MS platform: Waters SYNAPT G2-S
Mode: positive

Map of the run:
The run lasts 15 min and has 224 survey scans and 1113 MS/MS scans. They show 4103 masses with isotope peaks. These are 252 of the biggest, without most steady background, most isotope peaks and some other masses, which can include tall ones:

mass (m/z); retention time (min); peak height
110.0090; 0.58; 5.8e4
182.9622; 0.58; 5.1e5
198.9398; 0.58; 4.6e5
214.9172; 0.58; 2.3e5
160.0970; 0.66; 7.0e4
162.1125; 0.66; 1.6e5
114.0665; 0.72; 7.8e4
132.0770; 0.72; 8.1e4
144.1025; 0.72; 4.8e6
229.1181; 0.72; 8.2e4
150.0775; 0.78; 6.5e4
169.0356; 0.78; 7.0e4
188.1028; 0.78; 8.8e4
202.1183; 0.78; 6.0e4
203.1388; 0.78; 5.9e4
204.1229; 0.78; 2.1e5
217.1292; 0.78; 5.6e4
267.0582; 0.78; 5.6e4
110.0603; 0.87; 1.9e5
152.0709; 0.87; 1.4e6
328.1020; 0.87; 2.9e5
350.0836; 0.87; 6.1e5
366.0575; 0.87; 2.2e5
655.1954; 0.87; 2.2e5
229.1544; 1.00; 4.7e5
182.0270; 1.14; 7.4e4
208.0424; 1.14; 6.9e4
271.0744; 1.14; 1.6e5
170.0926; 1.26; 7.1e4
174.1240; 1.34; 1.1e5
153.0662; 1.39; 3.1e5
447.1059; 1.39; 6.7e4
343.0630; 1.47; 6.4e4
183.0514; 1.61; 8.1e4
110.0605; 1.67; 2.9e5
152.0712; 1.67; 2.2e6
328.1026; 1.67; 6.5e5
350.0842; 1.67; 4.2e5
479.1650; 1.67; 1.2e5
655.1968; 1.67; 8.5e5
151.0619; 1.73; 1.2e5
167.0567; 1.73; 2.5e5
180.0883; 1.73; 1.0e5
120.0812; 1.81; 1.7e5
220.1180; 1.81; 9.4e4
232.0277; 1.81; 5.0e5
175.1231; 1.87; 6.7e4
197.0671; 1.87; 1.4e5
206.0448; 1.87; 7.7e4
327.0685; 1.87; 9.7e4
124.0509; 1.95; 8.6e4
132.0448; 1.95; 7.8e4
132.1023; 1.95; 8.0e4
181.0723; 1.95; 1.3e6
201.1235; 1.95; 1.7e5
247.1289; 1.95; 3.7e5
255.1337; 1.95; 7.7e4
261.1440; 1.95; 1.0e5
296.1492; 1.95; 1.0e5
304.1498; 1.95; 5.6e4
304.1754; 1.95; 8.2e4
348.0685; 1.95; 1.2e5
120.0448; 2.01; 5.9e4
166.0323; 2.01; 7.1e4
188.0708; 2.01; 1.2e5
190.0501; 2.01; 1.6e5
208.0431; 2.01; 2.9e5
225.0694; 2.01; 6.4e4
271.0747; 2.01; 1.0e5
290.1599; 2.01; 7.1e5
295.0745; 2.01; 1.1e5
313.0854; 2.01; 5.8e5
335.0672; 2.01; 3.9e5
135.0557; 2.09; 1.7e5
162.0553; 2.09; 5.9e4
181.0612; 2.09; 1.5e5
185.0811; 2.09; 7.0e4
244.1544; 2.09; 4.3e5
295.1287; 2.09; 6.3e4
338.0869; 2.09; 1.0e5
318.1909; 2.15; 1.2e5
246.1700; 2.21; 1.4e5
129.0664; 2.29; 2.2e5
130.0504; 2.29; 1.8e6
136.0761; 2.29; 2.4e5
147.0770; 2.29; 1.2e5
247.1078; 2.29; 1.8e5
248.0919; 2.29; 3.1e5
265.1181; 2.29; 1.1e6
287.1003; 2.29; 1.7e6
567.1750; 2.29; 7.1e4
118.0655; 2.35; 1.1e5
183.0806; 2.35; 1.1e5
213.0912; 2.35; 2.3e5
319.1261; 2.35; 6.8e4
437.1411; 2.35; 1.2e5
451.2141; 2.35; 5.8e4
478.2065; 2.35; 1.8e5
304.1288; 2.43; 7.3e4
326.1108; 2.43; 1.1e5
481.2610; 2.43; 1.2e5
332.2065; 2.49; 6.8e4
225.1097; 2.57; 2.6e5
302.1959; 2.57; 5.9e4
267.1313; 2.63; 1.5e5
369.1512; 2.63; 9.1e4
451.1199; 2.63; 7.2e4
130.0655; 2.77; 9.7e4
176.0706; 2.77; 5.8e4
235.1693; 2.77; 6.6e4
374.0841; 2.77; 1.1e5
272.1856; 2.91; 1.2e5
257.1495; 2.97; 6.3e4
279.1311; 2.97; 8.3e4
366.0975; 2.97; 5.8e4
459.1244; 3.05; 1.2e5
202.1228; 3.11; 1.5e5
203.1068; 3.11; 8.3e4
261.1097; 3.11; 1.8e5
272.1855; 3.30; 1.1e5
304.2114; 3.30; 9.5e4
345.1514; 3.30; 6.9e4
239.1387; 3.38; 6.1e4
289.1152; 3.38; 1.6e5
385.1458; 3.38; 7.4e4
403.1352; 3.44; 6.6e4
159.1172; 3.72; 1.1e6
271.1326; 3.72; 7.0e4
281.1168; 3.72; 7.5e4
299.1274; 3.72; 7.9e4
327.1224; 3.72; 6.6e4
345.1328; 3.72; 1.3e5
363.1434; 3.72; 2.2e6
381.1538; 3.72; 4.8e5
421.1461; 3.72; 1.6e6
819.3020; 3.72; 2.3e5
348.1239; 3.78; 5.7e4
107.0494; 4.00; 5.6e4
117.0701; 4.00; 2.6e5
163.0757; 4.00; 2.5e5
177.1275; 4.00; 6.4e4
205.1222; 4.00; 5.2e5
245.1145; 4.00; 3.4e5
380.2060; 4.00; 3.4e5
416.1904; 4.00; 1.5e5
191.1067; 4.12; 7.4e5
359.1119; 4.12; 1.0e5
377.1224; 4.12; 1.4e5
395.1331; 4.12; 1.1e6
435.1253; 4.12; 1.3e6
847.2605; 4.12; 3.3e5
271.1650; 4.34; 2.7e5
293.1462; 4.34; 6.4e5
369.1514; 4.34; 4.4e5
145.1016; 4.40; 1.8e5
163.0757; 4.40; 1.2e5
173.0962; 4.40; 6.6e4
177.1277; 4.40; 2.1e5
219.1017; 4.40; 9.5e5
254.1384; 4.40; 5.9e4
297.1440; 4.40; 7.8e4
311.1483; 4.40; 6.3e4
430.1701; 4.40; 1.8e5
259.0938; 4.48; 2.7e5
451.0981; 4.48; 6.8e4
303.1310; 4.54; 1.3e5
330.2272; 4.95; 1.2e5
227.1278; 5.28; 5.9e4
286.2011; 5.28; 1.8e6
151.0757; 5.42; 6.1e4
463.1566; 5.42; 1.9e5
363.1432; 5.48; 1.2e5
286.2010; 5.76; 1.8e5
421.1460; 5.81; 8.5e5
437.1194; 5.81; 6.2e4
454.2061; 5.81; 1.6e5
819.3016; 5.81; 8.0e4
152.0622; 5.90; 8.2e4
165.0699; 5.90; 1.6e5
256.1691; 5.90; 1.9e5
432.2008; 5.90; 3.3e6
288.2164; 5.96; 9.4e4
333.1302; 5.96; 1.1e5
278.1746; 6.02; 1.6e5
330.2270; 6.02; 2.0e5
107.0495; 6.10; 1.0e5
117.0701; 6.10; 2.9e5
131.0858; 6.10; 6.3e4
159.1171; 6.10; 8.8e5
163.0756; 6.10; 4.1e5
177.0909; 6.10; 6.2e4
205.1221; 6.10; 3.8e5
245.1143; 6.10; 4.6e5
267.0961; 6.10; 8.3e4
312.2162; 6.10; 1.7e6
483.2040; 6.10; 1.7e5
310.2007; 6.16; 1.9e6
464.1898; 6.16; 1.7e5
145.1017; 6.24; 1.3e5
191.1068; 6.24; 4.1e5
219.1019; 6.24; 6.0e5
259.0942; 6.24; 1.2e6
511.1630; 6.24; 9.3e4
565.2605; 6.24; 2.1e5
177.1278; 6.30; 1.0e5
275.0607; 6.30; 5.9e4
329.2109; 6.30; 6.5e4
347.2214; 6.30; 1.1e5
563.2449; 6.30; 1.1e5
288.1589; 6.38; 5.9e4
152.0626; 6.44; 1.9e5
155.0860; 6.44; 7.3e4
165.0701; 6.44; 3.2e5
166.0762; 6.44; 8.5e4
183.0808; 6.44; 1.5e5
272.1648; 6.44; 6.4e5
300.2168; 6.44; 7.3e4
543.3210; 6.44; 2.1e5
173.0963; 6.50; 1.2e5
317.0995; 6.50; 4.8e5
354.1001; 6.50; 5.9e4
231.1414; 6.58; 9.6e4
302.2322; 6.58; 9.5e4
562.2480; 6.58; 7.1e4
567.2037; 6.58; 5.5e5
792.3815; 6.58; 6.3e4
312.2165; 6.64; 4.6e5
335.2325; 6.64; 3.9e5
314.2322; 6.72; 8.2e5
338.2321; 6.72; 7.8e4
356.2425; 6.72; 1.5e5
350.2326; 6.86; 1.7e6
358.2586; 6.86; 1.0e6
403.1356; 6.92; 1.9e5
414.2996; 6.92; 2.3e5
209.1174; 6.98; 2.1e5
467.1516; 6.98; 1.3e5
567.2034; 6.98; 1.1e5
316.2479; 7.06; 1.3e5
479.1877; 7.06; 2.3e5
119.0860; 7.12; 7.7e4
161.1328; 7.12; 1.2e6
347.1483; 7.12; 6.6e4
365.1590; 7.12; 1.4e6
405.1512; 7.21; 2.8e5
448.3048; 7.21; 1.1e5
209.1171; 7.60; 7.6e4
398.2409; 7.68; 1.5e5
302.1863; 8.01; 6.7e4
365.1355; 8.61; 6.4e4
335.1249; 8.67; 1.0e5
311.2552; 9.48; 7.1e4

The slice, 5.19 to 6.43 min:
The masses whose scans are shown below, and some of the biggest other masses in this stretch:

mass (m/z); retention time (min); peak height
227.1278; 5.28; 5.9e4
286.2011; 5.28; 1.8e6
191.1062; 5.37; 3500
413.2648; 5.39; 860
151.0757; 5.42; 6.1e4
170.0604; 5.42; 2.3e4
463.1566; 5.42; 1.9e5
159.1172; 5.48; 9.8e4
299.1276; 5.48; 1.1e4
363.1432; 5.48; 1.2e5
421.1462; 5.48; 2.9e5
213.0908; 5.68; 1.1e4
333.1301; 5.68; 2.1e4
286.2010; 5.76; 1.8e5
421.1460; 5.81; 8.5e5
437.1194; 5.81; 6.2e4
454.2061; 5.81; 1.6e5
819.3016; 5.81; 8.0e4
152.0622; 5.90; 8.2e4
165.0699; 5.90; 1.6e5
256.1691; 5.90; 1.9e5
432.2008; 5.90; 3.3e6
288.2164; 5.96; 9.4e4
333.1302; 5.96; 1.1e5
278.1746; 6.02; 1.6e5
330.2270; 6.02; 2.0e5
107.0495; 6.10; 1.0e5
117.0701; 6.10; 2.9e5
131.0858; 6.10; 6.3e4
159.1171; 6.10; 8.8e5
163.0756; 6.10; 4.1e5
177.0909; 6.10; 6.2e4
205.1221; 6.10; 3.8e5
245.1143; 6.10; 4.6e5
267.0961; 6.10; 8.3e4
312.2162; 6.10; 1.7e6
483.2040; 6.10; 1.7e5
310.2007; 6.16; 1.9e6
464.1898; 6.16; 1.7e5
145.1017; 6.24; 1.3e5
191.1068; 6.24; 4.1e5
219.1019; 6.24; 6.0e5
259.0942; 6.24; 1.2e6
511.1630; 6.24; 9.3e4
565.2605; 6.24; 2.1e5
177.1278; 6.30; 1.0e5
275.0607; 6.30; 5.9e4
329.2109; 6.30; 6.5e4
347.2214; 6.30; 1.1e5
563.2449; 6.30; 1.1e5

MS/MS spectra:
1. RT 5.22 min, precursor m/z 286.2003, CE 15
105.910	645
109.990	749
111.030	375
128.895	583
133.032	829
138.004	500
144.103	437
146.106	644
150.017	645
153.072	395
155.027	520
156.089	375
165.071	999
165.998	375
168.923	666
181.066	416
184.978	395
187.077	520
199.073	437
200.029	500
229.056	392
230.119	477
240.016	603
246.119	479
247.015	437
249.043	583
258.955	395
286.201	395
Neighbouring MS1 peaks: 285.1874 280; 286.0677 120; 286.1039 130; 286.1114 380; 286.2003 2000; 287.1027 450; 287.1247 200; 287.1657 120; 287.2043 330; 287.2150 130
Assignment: Ion formula C15H28NO4+; adduct and structure open. A better scan would help confirm this. Much of the strong signal is not assigned to this ion.

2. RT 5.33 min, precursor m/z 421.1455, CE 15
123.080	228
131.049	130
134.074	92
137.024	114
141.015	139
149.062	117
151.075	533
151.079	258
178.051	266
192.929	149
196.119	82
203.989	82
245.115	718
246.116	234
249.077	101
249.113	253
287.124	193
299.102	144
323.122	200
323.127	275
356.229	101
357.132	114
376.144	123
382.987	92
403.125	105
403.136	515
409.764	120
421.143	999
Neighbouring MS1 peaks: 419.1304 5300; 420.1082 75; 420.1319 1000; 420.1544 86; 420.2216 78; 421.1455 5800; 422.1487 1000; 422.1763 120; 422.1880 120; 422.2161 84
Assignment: Precursor loses H2O to 403.136, CH2O2 + H2O to 357.132, C6H8O6 to 245.115. Formula: undetermined. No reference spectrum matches.

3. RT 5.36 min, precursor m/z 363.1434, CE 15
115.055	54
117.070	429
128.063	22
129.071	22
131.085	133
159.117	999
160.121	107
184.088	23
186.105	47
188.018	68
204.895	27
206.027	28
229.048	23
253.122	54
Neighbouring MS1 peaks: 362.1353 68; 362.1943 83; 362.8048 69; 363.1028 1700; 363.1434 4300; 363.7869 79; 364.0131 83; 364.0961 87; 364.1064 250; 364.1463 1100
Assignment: Ion formula C19H23O7+; adduct and structure open.
Peak formulas, by exact mass: 115.055 C9H7+ | 117.070 C9H9+ | 131.085 C10H11+ | 159.117 C12H15+ | 253.122 C17H17O2+ (loss of C2H6O5)

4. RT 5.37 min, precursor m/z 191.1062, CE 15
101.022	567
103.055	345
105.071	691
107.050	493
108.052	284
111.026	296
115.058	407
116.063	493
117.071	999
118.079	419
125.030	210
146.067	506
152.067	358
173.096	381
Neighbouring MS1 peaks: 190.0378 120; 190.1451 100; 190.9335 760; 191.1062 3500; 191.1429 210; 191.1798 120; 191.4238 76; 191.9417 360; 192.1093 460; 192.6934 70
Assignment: Ion formula C12H15O2+; adduct and structure open.
Ranked candidates for C12H14O2 [M+H]+: Ligustilide, CCCC=C1OC(=O)C2=C1CCC=C2, p=0.38 | Precocene I, COc1ccc2c(c1)OC(C)(C)C=C2, p=0.16 | 2-hydroxy-6-phenylhex-4-en-3-one, CC(O)C(=O)C=CCc1ccccc1, p=0.04 | none of these, p=0.42
Peak formulas, by exact mass: 103.055 C8H7+ (loss of C4H8O2) | 105.071 C8H9+ (loss of C4H6O2) | 107.050 C7H7O+ (loss of C5H8O) | 117.071 C9H9+ (loss of C3H6O2) | 173.096 C12H13O+ (loss of H2O)

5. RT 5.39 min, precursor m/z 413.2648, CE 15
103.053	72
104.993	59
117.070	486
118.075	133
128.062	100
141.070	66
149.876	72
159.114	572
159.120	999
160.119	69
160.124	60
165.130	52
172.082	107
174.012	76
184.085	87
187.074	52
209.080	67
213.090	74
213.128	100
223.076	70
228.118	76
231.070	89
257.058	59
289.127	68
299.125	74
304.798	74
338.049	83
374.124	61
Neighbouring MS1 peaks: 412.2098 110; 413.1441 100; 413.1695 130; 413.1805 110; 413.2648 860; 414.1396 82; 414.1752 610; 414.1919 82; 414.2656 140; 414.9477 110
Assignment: Fragments with one fitting formula: 141.070 C11H9+, 117.070 C9H9+. Formula: undetermined. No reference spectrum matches. The spectrum may be mixed.

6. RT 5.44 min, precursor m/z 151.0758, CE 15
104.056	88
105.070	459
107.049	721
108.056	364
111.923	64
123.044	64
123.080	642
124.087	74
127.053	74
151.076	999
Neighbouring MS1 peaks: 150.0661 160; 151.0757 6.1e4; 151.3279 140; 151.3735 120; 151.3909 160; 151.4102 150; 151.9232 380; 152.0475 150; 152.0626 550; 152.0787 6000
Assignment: Ion formula C9H11O2+; adduct and structure open.
Peak formulas, by exact mass: 105.070 C8H9+ (loss of CH2O2) | 107.049 C7H7O+ (loss of C2H4O) | 123.044 C7H7O2+ (loss of C2H4) | 123.080 C8H11O+ (loss of CO) | 151.076 C9H11O2+ precursor

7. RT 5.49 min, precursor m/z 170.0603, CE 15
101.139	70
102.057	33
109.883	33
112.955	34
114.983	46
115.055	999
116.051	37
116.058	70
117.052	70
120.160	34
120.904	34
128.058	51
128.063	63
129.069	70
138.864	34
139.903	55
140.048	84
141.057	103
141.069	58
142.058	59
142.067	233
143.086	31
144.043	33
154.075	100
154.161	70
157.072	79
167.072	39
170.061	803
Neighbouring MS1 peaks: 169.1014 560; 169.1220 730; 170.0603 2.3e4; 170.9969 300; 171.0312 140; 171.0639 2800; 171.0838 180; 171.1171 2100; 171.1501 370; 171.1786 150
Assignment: C11H8NO+; most likely C11H7NO as [M+H]+. No structure assigned.
Ranked candidates: Indoleacrylic acid, O=C(O)C=Cc1c[nH]c2ccccc12 as [M+H-H2O]+, p=0.07 | isochromeno[3,4-c]pyrrole, c1ccc2c3cncc-3occ2c1 as [M+H]+, p=0.04 | 3-amino-2-naphthoic acid, Nc1cc2ccccc2cc1C(=O)O as [M+H-H2O]+, p=0.03 | none of these, p=0.86
Peak formulas, by exact mass: 115.055 C9H7+ (loss of C2HNO) | 170.061 C11H8NO+ precursor

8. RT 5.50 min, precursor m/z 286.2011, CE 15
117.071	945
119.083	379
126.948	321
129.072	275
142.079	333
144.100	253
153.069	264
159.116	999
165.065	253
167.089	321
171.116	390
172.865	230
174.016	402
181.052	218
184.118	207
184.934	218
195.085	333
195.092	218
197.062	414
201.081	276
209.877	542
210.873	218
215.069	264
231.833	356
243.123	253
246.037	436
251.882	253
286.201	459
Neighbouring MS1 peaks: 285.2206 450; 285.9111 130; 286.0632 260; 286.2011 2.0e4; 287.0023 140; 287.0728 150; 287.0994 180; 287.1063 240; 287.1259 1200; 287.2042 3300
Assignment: Ion formula probably C15H28NO4+. A better scan would help confirm this. Much of the strong signal is not assigned to this ion.

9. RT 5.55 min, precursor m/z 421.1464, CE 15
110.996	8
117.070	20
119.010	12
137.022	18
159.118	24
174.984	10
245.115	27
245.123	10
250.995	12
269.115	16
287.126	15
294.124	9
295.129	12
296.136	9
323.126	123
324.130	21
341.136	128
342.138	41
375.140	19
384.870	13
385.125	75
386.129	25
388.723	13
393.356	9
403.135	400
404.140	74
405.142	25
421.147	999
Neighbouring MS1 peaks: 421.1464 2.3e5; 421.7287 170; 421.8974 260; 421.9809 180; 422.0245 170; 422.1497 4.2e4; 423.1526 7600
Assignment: C19H26NaO9+; most likely C19H26O9 as [M+Na]+. No structure assigned. A better scan would help confirm this.
Peak formulas, by exact mass: 117.070 C9H9+ | 137.022 C5H6NaO3+ | 159.118 C12H15+ | 245.115 C13H18NaO3+ (loss of C6H8O6) | 269.115 C15H18NaO3+ (loss of C4H8O6) | 341.136 C18H22NaO5+ (loss of CH4O4) | 375.140 C18H24NaO7+ (loss of CH2O2) | 403.135 C19H24NaO8+ (loss of H2O) | 421.147 C19H26NaO9+ precursor

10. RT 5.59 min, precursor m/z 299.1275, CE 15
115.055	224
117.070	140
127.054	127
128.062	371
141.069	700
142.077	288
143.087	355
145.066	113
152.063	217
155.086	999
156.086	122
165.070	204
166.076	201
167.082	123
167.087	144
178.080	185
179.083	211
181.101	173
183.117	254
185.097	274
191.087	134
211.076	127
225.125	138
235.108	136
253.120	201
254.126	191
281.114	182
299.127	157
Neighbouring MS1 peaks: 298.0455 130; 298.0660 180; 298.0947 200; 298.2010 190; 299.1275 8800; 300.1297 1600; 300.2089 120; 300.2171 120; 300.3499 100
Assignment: Ion formula C18H19O4+; adduct and structure open.
Peak formulas, by exact mass: 115.055 C9H7+ (loss of C9H12O4) | 117.070 C9H9+ (loss of C9H10O4) | 127.054 C10H7+ (loss of C8H12O4) | 141.069 C11H9+ (loss of C7H10O4) | 155.086 C12H11+ (loss of C6H8O4) | 165.070 C13H9+ (loss of C5H10O4) | 181.101 C14H13+ (loss of C4H6O4) | 183.117 C14H15+ (loss of C4H4O4) | 185.097 C13H13O+ (loss of C5H6O3) | 191.087 C15H11+ (loss of C3H8O4) | 211.076 C14H11O2+ (loss of C4H8O2) | 299.127 C18H19O4+ precursor

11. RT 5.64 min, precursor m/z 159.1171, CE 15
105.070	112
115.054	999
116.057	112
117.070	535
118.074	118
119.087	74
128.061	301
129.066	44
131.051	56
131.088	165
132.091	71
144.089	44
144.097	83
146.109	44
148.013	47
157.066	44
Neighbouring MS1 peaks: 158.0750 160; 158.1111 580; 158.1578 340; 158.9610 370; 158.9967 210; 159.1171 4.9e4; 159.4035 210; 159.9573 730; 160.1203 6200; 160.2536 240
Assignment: Ion formula C12H15+; adduct and structure open. A better scan would help confirm this.
Peak formulas, by exact mass: 105.070 C8H9+ (loss of C4H6) | 115.054 C9H7+ (loss of C3H8) | 117.070 C9H9+ (loss of C3H6)

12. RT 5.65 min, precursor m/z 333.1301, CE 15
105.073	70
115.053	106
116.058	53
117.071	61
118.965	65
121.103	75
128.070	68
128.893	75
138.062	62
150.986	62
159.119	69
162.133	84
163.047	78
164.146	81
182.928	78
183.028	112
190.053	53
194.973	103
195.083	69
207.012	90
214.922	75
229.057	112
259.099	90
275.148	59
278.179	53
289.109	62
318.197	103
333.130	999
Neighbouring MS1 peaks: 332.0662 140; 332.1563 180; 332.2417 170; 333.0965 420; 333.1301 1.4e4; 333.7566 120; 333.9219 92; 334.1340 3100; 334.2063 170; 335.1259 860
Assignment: Ion formula probably C16H22NaO6+. This ion alone may not settle the call.

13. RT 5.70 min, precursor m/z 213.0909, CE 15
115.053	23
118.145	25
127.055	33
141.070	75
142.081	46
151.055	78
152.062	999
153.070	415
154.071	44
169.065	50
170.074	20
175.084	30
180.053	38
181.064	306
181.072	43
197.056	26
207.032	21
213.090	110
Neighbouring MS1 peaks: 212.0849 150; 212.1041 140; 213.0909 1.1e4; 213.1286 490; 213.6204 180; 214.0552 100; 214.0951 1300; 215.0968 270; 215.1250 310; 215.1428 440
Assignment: Ion formula C14H13O2+; adduct and structure open. Likely class: Phenols.
Peak formulas, by exact mass: 141.070 C11H9+ (loss of C3H4O2) | 151.055 C12H7+ (loss of C2H6O2) | 153.070 C12H9+ (loss of C2H4O2) | 169.065 C12H9O+ (loss of C2H4O) | 181.064 C13H9O+ (loss of CH4O) | 213.090 C14H13O2+ precursor

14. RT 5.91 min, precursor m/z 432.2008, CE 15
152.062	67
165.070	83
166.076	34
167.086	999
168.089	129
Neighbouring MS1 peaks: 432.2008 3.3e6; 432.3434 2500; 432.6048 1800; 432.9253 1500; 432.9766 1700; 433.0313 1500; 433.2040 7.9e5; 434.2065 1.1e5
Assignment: [M]+, C23H30NO7, C[N+](C)(CCOC(c1ccccc1)c1ccccc1)C1OC(C(=O)O)C(O)C(O)C1O, Diphenhydramine N-glucuronide [level 2]. Class: Organic oxygen compounds / Organooxygen compounds.
Peak formulas, by exact mass: 165.070 C13H9+ | 167.086 C13H11+

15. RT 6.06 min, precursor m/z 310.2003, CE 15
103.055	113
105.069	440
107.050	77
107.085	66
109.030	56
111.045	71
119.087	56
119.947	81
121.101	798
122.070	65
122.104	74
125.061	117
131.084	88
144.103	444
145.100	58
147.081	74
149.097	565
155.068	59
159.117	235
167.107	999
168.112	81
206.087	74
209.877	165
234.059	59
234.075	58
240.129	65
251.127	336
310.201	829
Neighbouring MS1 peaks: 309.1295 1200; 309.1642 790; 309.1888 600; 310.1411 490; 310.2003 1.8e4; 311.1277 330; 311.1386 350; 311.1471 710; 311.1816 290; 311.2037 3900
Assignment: Ion formula C17H28NO4+; adduct and structure open.
Peak formulas, by exact mass: 103.055 C8H7+ | 105.069 C8H9+ | 107.050 C7H7O+ | 107.085 C8H11+ | 109.030 C6H5O2+ | 111.045 C6H7O2+ (loss of C11H21NO2) | 119.087 C9H11+ (loss of C8H17NO4) | 121.101 C9H13+ (loss of C8H15NO4) | 125.061 C7H9O2+ (loss of C10H19NO2) | 131.084 C10H11+ (loss of C7H17NO4) | 144.103 C7H14NO2+ (loss of C10H14O2) | 145.100 C11H13+ (loss of C6H15NO4) | 147.081 C10H11O+ (loss of C7H17NO3) | 149.097 C10H13O+ (loss of C7H15NO3) | 159.117 C12H15+ (loss of C5H13NO4) | 167.107 C10H15O2+ (loss of C7H13NO2) | 251.127 C14H19O4+ (loss of C3H9N) | 310.201 C17H28NO4+ precursor

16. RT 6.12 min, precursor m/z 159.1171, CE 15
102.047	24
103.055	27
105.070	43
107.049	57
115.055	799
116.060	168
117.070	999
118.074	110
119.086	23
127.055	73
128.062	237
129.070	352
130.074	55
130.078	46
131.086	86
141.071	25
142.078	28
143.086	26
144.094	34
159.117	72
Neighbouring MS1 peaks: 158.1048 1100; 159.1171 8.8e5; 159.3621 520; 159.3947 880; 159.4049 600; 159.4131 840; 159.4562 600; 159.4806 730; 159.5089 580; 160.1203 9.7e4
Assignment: Comes out with scan 15, which has this ion among its fragments, so it may be a piece broken off in the ion source. Going by this scan only: Ion formula C12H15+; adduct and structure open. Possibly formed in the source.
Peak formulas, by exact mass: 105.070 C8H9+ (loss of C4H6) | 115.055 C9H7+ (loss of C3H8) | 117.070 C9H9+ (loss of C3H6) | 129.070 C10H9+ (loss of C2H6) | 131.086 C10H11+ (loss of C2H4) | 159.117 C12H15+ precursor

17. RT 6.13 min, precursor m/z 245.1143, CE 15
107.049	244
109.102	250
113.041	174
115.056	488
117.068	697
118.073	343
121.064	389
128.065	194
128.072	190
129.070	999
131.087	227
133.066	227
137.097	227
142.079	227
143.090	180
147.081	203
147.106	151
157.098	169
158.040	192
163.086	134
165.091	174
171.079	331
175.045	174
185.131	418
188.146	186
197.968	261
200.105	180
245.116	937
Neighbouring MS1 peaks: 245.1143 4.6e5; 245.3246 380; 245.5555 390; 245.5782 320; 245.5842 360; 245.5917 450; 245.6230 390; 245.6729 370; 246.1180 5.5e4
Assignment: Ion formula probably C13H18NaO3+. This ion alone may not settle the call.
Peak formulas, by exact mass: 107.049 C7H7O+ (loss of C6H11NaO2) | 109.102 C8H13+ (loss of C5H5NaO3) | 121.064 C8H9O+ (loss of C5H9NaO2) | 129.070 C10H9+ | 131.087 C10H11+ (loss of C3H7NaO3) | 133.066 C9H9O+ (loss of C4H9NaO2) | 137.097 C9H13O+ (loss of C4H5NaO2) | 147.081 C10H11O+ (loss of C3H7NaO2) | 165.091 C10H13O2+ (loss of C3H5NaO) | 171.079 C10H12NaO+ (loss of C3H6O2) | 245.116 C13H18NaO3+ precursor

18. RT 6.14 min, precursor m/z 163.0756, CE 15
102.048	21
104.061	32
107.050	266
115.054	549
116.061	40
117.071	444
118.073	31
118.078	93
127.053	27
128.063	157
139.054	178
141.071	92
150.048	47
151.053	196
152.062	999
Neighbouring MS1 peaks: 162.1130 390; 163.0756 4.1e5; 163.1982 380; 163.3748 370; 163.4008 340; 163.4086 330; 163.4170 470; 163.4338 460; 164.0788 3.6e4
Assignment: Ion formula C10H11O2+; adduct and structure open. Possibly formed in the source.
Peak formulas, by exact mass: 107.050 C7H7O+ (loss of C3H4O) | 115.054 C9H7+ (loss of CH4O2) | 117.071 C9H9+ (loss of CH2O2)

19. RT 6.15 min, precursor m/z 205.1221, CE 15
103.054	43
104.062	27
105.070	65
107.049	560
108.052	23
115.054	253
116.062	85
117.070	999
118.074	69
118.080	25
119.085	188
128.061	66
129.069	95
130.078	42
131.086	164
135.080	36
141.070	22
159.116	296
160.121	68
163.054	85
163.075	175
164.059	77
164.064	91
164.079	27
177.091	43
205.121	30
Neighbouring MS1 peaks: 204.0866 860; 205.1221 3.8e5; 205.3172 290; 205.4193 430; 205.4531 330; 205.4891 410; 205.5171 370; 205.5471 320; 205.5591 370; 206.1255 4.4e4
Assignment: Ion formula C13H17O2+; adduct and structure open. Likely class: Phenylpropanoic acids.
Peak formulas, by exact mass: 103.054 C8H7+ (loss of C5H10O2) | 105.070 C8H9+ (loss of C5H8O2) | 107.049 C7H7O+ (loss of C6H10O) | 115.054 C9H7+ (loss of C4H10O2) | 117.070 C9H9+ (loss of C4H8O2) | 119.085 C9H11+ (loss of C4H6O2) | 129.069 C10H9+ (loss of C3H8O2) | 131.086 C10H11+ (loss of C3H6O2) | 159.116 C12H15+ (loss of CH2O2) | 163.075 C10H11O2+ (loss of C3H6) | 177.091 C11H13O2+ (loss of C2H4) | 205.121 C13H17O2+ precursor

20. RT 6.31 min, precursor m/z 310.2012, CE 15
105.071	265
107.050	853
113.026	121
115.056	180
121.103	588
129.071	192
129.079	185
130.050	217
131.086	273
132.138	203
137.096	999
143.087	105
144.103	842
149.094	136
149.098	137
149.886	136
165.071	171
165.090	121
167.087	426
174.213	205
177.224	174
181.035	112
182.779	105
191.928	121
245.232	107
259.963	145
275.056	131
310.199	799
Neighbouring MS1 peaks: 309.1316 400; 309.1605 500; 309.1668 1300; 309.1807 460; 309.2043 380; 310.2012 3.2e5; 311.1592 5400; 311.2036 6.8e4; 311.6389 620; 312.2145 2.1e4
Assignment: Ion formula probably C17H28NO4+.
Peak formulas, by exact mass: 105.071 C8H9+ | 107.050 C7H7O+ | 115.056 C9H7+ | 129.071 C10H9+ | 130.050 C5H8NO3+ (loss of C12H20O) | 131.086 C10H11+ (loss of C7H17NO4) | 132.138 C7H18NO+ (loss of C10H10O3) | 137.096 C9H13O+ (loss of C8H15NO3) | 143.087 C11H11+ | 144.103 C7H14NO2+ (loss of C10H14O2) | 165.071 C13H9+ | 165.090 C10H13O2+ (loss of C7H15NO2) | 167.087 C13H11+ | 310.199 C17H28NO4+ precursor

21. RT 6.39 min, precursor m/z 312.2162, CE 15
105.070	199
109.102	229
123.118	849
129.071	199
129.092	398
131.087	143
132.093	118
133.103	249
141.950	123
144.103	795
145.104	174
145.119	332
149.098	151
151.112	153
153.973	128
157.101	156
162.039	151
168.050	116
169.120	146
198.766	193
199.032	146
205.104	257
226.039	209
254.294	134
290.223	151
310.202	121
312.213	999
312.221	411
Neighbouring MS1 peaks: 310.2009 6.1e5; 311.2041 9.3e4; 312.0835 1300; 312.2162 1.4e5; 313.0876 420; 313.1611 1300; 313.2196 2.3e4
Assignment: Ion formula probably C17H30NO4+.

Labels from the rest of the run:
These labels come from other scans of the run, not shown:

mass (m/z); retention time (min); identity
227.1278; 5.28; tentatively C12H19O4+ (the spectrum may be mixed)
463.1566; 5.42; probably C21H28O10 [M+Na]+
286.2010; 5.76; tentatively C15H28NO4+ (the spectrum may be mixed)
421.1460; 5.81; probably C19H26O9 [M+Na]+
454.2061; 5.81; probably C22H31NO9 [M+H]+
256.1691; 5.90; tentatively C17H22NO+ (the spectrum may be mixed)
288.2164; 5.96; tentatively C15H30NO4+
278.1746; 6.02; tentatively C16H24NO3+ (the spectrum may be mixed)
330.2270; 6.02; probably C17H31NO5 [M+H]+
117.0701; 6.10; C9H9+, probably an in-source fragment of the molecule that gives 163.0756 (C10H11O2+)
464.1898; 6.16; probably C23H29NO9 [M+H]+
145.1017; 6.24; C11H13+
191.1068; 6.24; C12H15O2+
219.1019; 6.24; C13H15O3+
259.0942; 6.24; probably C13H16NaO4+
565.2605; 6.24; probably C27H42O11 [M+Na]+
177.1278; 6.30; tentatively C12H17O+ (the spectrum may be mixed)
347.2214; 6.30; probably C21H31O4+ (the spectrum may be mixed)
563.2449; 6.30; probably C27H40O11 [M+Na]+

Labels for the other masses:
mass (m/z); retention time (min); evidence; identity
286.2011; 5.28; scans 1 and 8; probably C15H28NO4+ (the spectrum may be mixed)
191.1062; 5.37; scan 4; C12H15O2+
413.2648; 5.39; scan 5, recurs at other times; no label (perhaps background, or a peak's tail)
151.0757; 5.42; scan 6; C9H11O2+
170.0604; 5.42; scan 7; probably C11H7NO [M+H]+
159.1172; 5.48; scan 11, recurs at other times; probably C12H15+ (perhaps background, or a peak's tail)
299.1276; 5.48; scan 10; C18H19O4+
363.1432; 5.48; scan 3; C19H23O7+
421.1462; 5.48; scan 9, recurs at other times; probably C19H26O9 [M+Na]+ (perhaps background, or a peak's tail)
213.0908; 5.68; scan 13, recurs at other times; C14H13O2+ (perhaps background, or a peak's tail)
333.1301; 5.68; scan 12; tentatively C16H22NaO6+
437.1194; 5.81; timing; probably [M+K]+ of the molecule that gives 421.1460 (C19H26O9)
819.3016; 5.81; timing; probably [2M+Na]+ of the molecule that gives 421.1460 (C19H26O9)
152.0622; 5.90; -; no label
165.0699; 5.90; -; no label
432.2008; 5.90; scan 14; putatively Diphenhydramine N-glucuronide, C23H30NO7 [M]+
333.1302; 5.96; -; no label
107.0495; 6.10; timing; probably an in-source fragment of the molecule that gives 245.1143 (tentatively C13H18NaO3+)
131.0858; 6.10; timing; probably an in-source fragment of the molecule that gives 312.2162 (tentatively C17H30NO4+)
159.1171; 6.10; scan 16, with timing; C12H15+, probably an in-source fragment of the molecule that gives 310.2007 (C17H28NO4+)
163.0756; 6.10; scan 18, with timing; C10H11O2+, probably an in-source fragment of the molecule that gives 205.1221 (C13H17O2+)
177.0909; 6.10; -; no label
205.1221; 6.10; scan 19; C13H17O2+
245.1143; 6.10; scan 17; tentatively C13H18NaO3+
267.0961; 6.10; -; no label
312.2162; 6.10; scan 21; tentatively C17H30NO4+
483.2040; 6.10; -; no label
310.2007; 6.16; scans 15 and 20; C17H28NO4+
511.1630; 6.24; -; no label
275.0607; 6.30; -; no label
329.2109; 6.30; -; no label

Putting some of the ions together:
- At 5.81 min, 3 masses probably come from one molecule, C19H26O9: 421.1460 [M+Na]+, 437.1194 [M+K]+ and 819.3016 [2M+Na]+.